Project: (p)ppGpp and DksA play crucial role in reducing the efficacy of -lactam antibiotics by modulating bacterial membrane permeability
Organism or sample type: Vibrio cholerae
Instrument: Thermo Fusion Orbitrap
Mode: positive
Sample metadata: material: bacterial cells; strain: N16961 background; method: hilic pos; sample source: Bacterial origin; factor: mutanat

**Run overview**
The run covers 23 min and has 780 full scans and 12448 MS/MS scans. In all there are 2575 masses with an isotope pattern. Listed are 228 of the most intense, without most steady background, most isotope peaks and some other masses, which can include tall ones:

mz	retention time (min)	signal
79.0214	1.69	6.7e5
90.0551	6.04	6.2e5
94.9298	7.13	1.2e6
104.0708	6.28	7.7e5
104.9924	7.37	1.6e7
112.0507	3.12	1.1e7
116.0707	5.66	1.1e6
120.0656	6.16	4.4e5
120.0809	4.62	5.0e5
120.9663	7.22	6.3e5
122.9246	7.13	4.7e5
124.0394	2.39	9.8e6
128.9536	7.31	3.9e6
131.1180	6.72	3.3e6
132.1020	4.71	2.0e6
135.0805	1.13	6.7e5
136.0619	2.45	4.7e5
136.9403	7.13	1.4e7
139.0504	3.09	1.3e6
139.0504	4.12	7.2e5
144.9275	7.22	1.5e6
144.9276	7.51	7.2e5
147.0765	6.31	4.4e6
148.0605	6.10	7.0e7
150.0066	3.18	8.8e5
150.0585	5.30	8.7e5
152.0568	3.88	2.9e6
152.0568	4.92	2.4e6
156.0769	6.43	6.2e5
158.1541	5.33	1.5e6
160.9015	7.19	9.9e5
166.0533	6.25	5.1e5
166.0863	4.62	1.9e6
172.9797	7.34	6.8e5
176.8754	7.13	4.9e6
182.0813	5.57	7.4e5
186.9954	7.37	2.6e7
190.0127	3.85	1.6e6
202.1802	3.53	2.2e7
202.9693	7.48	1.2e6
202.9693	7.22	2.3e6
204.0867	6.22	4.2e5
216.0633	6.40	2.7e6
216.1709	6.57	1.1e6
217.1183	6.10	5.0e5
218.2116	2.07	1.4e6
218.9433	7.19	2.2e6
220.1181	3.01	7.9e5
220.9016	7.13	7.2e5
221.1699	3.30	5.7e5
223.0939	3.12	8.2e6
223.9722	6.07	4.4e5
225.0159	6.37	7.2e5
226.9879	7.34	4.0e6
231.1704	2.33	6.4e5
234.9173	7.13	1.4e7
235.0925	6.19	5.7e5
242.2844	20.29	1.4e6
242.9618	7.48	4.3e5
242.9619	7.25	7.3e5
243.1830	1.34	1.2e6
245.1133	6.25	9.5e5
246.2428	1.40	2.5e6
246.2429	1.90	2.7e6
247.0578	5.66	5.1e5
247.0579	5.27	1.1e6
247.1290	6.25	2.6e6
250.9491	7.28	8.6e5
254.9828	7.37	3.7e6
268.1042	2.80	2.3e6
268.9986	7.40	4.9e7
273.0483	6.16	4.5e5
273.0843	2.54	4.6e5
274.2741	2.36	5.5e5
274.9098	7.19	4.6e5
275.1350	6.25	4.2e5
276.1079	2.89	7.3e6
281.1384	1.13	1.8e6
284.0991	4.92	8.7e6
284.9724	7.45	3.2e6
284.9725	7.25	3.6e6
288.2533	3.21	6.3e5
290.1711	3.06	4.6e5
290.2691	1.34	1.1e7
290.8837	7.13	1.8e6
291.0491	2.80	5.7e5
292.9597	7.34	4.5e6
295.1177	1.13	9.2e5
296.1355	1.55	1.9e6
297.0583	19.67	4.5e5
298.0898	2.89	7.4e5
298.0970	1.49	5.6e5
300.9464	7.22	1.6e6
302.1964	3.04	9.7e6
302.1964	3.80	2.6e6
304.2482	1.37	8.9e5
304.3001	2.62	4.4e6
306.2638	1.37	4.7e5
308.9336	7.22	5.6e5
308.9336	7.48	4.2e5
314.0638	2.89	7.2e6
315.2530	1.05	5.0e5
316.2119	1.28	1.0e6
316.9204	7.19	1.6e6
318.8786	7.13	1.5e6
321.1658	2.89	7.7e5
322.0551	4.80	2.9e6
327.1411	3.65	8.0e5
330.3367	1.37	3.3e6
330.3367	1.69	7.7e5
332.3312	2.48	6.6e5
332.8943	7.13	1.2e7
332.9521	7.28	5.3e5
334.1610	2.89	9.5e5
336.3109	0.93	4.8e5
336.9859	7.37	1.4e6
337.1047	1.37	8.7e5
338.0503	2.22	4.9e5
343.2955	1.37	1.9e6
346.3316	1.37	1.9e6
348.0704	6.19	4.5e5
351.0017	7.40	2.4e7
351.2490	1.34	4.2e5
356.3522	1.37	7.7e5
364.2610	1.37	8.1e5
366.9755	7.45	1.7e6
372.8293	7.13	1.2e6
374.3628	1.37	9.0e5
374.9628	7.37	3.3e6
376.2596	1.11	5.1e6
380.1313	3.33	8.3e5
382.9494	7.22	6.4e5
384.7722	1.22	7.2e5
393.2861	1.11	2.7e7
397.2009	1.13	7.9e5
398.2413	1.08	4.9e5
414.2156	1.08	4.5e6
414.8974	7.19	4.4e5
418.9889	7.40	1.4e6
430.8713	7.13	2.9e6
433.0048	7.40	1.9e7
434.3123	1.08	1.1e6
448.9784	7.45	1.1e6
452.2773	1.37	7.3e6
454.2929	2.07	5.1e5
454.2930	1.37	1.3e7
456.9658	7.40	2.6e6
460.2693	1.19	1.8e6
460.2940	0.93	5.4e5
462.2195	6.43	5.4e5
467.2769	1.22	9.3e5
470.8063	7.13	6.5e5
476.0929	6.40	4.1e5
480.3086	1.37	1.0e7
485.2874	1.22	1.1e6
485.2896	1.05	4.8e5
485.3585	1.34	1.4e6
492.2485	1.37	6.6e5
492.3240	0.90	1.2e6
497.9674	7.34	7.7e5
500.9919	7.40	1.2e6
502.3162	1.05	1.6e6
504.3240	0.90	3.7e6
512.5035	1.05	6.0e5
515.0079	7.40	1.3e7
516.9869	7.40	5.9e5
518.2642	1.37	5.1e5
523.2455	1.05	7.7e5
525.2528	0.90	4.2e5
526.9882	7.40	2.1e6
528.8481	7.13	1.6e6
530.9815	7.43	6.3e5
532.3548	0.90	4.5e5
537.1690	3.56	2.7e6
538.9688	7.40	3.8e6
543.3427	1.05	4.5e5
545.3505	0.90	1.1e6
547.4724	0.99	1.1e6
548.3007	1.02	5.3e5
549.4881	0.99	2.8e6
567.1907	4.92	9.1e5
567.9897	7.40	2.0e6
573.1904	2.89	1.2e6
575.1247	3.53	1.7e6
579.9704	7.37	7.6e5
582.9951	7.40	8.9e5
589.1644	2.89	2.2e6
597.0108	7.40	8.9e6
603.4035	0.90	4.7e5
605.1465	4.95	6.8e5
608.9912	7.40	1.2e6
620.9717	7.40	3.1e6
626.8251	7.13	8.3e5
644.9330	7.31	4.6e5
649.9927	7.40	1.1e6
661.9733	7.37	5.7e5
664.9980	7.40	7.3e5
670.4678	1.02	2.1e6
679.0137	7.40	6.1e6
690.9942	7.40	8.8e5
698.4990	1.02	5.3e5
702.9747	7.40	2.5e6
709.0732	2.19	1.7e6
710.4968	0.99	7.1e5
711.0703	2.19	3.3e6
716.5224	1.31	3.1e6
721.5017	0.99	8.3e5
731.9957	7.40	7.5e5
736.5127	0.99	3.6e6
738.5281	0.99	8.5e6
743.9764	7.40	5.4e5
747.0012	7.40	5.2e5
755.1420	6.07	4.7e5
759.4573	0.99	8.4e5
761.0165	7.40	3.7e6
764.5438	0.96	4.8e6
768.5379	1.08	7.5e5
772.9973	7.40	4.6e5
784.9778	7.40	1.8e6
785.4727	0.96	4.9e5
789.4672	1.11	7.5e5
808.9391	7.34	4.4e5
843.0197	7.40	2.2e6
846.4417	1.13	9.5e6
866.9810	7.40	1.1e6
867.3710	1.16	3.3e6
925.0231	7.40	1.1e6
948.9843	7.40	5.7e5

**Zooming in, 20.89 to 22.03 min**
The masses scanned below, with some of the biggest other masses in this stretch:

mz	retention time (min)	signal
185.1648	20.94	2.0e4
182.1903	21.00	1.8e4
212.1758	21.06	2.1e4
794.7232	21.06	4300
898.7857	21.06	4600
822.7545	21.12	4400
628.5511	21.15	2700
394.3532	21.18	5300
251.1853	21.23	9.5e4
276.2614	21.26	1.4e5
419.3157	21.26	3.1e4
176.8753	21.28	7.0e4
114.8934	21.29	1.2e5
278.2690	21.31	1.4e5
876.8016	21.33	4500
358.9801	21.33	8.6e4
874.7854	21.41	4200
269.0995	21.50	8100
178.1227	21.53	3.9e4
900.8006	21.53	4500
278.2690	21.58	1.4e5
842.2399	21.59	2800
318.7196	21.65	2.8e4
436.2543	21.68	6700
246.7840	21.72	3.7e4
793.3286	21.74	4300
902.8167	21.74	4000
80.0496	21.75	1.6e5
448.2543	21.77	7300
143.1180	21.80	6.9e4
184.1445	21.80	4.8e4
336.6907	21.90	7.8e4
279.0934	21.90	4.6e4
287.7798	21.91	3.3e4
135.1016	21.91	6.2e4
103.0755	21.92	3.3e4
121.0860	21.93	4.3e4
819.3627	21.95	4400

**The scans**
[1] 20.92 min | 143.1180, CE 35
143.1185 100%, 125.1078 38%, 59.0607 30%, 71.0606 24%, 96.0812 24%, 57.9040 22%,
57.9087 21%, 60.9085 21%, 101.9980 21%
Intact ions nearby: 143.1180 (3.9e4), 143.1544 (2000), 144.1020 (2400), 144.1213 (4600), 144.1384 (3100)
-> Composition C7H15N2O+; not identified further. Confidence 0.95.
Peak assignments: 143.1185: C7H15N2O+ (precursor); 125.1078: C7H13N2+ loss of H2O; 96.0812: C6H10N+ loss of CH5NO; 71.0606: C3H7N2+ loss of C4H8O; 59.0607: C2H7N2+ loss of C5H8O
Candidates for C7H14N2O [M+H]+, with the chance of each: 2-(1,2-diazabicyclo[2.2.1]heptan-5-yl)ethanol, OCCC1CN2CC1CN2, p=17%; N-methyl-2-oxa-6-azabicyclo[3.2.1]octan-6-amine, CNN1CC2CC1CCO2, p=4%; OCC1NCC2CNCC21, p=4%; other, p=75%

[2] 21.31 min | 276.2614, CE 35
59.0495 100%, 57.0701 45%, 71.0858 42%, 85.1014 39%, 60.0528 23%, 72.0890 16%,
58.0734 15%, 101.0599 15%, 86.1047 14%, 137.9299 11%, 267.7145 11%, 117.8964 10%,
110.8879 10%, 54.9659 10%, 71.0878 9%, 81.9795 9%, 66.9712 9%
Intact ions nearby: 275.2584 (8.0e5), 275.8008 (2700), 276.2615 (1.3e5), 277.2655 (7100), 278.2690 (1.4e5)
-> Likely formula C16H34O3 ([M+H]+, ion C16H35O3+). The selected precursor is its M+1 isotope peak. Confidence 0.92.

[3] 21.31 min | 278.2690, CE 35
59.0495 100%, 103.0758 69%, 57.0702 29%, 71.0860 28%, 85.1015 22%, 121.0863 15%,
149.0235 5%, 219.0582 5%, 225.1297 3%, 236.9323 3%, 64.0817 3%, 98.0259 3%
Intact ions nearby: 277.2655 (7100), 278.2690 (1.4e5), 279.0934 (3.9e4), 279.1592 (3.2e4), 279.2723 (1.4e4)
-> Tentatively 1-[2-(2-methoxyethoxy)ethoxy]decane, CCCCCCCCCCOCCOCCOC or a related isomer (C15H32O3, [M+NH4]+). Confidence 0.52.
Peak assignments: 121.0863: C5H13O3+ loss of C10H23N; 103.0758: C5H11O2+; 85.1015: C6H13+; 71.0860: C5H11+; 59.0495: C3H7O+; 57.0702: C4H9+

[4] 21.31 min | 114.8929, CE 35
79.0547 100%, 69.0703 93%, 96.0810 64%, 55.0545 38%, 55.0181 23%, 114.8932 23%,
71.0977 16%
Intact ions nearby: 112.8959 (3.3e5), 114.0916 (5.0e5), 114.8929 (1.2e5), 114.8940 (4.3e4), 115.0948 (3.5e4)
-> No confident formula. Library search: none.

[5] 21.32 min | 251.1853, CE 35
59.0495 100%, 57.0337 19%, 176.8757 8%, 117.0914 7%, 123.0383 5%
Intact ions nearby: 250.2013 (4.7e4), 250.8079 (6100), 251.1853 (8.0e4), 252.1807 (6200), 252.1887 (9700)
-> [M+H]+ of C12H26O5; best candidate, uncertain: Tetrapropylene glycol, CC(O)COC(C)COC(C)COC(C)CO. Confidence 0.53. Class: Organooxygen compounds.
Peak assignments: 117.0914: C6H13O2+ loss of C6H14O3; 59.0495: C3H7O+ loss of C9H20O4; 57.0337: C3H5O+
Candidates for C12H26O5 [M+H]+, with the chance of each: Tetrapropylene glycol, CC(O)COC(C)COC(C)COC(C)CO, p=53%; CC(O)COC(C)COCC(C)OCC(C)O, p=6%; 1-[2-[2-(2-hydroxypropoxy)propoxy]propoxy]propan-2-ol, CC(O)COCC(C)OCC(C)OCC(C)O, p=5%; CC(O)COCC(C)OC(C)COCC(C)O, p=5%; 3-[3-[3-(3-hydroxypropoxy)propoxy]propoxy]propan-1-ol, OCCCOCCCOCCCOCCCO, p=5%; other, p=26%

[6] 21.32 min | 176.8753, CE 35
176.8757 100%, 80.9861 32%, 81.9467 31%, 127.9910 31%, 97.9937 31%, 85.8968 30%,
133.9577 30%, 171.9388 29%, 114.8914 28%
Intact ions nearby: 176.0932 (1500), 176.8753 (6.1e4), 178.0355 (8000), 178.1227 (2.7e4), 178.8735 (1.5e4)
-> Likely inorganic or metal-containing ion. Confidence 0.65.

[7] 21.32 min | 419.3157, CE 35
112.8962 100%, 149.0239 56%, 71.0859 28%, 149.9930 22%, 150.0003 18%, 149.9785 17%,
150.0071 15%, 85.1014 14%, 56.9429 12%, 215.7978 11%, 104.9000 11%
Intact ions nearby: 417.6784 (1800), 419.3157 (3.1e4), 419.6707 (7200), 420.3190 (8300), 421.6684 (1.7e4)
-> Composition C26H43O4+; not identified further. This scan alone may not settle the call. Some main peaks are unassigned, so the spectrum may be mixed.

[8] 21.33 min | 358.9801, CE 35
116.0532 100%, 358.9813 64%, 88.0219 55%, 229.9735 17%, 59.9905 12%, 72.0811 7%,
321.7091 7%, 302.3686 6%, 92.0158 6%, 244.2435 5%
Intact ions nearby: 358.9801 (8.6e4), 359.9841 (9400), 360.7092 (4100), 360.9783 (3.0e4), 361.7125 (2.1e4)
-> Reads as aluminium adduct ion (AlC15H8O7S+). Confidence 0.62.

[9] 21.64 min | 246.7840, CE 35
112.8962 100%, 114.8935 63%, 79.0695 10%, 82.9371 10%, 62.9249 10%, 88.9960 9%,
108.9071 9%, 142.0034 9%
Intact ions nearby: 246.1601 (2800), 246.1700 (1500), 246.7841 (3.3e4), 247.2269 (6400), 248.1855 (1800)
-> Likely inorganic or metal-containing ion. This scan alone may not settle the call. Confidence 0.78.

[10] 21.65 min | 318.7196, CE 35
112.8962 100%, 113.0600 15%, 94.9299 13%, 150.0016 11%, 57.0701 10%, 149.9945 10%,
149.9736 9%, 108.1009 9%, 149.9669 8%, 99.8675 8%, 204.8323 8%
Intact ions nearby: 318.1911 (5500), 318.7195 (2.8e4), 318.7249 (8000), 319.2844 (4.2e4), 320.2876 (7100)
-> Likely inorganic or metal-containing ion. Confidence 0.80. The spectrum may be mixed.

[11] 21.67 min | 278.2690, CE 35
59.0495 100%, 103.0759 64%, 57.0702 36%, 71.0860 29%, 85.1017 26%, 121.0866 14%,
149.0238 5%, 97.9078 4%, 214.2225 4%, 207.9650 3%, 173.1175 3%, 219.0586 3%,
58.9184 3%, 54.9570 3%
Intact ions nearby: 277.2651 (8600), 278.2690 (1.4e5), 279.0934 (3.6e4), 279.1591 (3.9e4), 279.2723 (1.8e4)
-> Tentatively 1-[2-(2-methoxyethoxy)ethoxy]decane, CCCCCCCCCCOCCOCCOC or a related isomer (C15H32O3, [M+NH4]+). Confidence 0.52.
Peak assignments: 121.0866: C5H13O3+ loss of C10H23N; 103.0759: C5H11O2+; 85.1017: C6H13+; 71.0860: C5H11+; 59.0495: C3H7O+; 57.0702: C4H9+

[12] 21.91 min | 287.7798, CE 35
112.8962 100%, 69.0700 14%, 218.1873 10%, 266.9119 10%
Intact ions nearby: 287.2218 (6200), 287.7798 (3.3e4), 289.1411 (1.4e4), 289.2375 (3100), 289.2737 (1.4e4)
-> Likely inorganic or metal-containing ion. Confidence 0.65.

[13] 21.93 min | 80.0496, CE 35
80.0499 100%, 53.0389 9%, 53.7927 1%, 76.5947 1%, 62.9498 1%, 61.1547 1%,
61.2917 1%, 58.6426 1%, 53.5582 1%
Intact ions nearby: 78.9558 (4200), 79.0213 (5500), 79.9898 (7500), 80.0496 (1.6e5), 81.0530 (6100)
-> Composition C5H6N+; not identified further. This scan alone may not settle the call.

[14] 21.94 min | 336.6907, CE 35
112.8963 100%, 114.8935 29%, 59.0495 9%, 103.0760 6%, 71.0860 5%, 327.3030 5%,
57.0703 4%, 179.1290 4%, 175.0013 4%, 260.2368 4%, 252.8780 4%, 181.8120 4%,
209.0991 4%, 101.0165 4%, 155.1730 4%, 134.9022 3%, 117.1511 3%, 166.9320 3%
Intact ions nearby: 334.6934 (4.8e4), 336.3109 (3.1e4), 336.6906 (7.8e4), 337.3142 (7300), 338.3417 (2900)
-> Likely inorganic or metal-containing ion. Confidence 0.80.

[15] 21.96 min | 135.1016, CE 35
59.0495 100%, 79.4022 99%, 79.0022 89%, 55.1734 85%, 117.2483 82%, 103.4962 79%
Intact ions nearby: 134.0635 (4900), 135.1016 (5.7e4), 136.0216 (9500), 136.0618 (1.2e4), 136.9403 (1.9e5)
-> Composition C6H15O3+; not identified further. This scan alone may not settle the call. Some main peaks are unassigned, so the spectrum may be mixed.

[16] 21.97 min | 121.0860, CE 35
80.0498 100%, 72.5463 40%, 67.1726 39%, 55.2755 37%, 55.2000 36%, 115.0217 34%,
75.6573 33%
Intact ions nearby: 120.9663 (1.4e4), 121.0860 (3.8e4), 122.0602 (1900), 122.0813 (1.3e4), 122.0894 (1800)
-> Composition C5H13O3+; not identified further. This scan alone may not settle the call. Some main peaks are unassigned, so the spectrum may be mixed.

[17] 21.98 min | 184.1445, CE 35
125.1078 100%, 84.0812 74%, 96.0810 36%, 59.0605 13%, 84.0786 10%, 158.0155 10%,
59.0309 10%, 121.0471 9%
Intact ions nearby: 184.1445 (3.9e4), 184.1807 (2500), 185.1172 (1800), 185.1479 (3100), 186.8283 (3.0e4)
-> Tentative composition C9H18N3O+. Confidence 0.51.
Peak assignments: 125.1078: C7H13N2+ loss of C2H5NO; 96.0810: C6H10N+ loss of C3H8N2O; 84.0812: C5H10N+ loss of C4H8N2O; 59.0605: C2H7N2+ loss of C7H11NO
Candidates for C9H17N3O [M+H]+, with the chance of each: 4-(2-aminoethylimino)-5-ethyl-5-methylfuran-2-amine, CCC1(C)OC(N)=CC1=NCCN, p=12%; other, p=88%

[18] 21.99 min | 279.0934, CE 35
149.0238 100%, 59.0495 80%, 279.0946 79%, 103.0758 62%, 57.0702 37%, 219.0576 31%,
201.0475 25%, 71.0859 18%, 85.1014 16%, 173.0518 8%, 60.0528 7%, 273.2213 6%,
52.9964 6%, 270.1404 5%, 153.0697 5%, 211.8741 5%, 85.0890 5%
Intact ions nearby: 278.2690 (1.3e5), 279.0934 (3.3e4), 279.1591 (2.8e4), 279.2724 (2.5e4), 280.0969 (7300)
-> Tentative composition C18H16OP+. The spectrum may be mixed.

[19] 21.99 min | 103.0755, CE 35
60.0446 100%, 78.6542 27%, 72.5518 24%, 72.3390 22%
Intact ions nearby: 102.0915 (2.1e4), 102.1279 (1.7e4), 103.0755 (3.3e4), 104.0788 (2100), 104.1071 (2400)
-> Composition C5H11O2+; not identified further. This scan alone may not settle the call. Some main peaks are unassigned, so the spectrum may be mixed.

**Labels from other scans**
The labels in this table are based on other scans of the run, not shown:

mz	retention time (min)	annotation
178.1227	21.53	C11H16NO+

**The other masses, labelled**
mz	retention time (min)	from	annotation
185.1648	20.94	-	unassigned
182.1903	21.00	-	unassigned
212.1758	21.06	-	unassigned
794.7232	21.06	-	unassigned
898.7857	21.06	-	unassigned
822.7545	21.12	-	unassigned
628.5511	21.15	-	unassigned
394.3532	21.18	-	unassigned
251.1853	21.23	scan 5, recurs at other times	tentatively Tetrapropylene glycol, C12H26O5 [M+H]+, usually a lab contaminant (perhaps background, or a peak's tail)
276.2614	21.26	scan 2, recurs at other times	perhaps an isotope peak of C16H35O3+ (perhaps background, or a peak's tail)
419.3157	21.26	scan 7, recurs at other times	probably C26H43O4+ (the spectrum may be mixed) (perhaps background, or a peak's tail)
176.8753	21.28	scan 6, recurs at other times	probably an inorganic or metal-containing ion (perhaps background, or a peak's tail)
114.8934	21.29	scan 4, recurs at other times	unassigned (perhaps background, or a peak's tail)
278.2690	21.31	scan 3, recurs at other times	tentatively 1-[2-(2-methoxyethoxy)ethoxy]decane or an isomer, C15H32O3 [M+NH4]+, usually a lab contaminant (perhaps background, or a peak's tail)
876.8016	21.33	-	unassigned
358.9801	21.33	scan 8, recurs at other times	probably an aluminium adduct ion (perhaps background, or a peak's tail)
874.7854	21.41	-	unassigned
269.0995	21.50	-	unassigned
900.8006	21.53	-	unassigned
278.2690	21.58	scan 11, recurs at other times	tentatively 1-[2-(2-methoxyethoxy)ethoxy]decane or an isomer, C15H32O3 [M+NH4]+, usually a lab contaminant (perhaps background, or a peak's tail)
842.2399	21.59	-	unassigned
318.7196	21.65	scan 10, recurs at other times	probably an inorganic or metal-containing ion (perhaps background, or a peak's tail)
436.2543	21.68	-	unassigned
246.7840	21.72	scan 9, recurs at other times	probably an inorganic or metal-containing ion (perhaps background, or a peak's tail)
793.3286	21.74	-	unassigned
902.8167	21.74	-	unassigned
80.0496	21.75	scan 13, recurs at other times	probably C5H6N+ (perhaps background, or a peak's tail)
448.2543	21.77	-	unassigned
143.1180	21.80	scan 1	C7H15N2O+
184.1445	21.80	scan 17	tentatively C9H18N3O+
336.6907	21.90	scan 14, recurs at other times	probably an inorganic or metal-containing ion (perhaps background, or a peak's tail)
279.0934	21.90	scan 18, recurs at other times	tentatively C18H16OP+ (the spectrum may be mixed) (perhaps background, or a peak's tail)
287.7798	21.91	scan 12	probably an inorganic or metal-containing ion
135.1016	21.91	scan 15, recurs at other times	probably C6H15O3+ (the spectrum may be mixed) (perhaps background, or a peak's tail)
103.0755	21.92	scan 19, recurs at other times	probably C5H11O2+ (the spectrum may be mixed) (perhaps background, or a peak's tail)
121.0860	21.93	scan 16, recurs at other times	probably C5H13O3+ (the spectrum may be mixed) (perhaps background, or a peak's tail)
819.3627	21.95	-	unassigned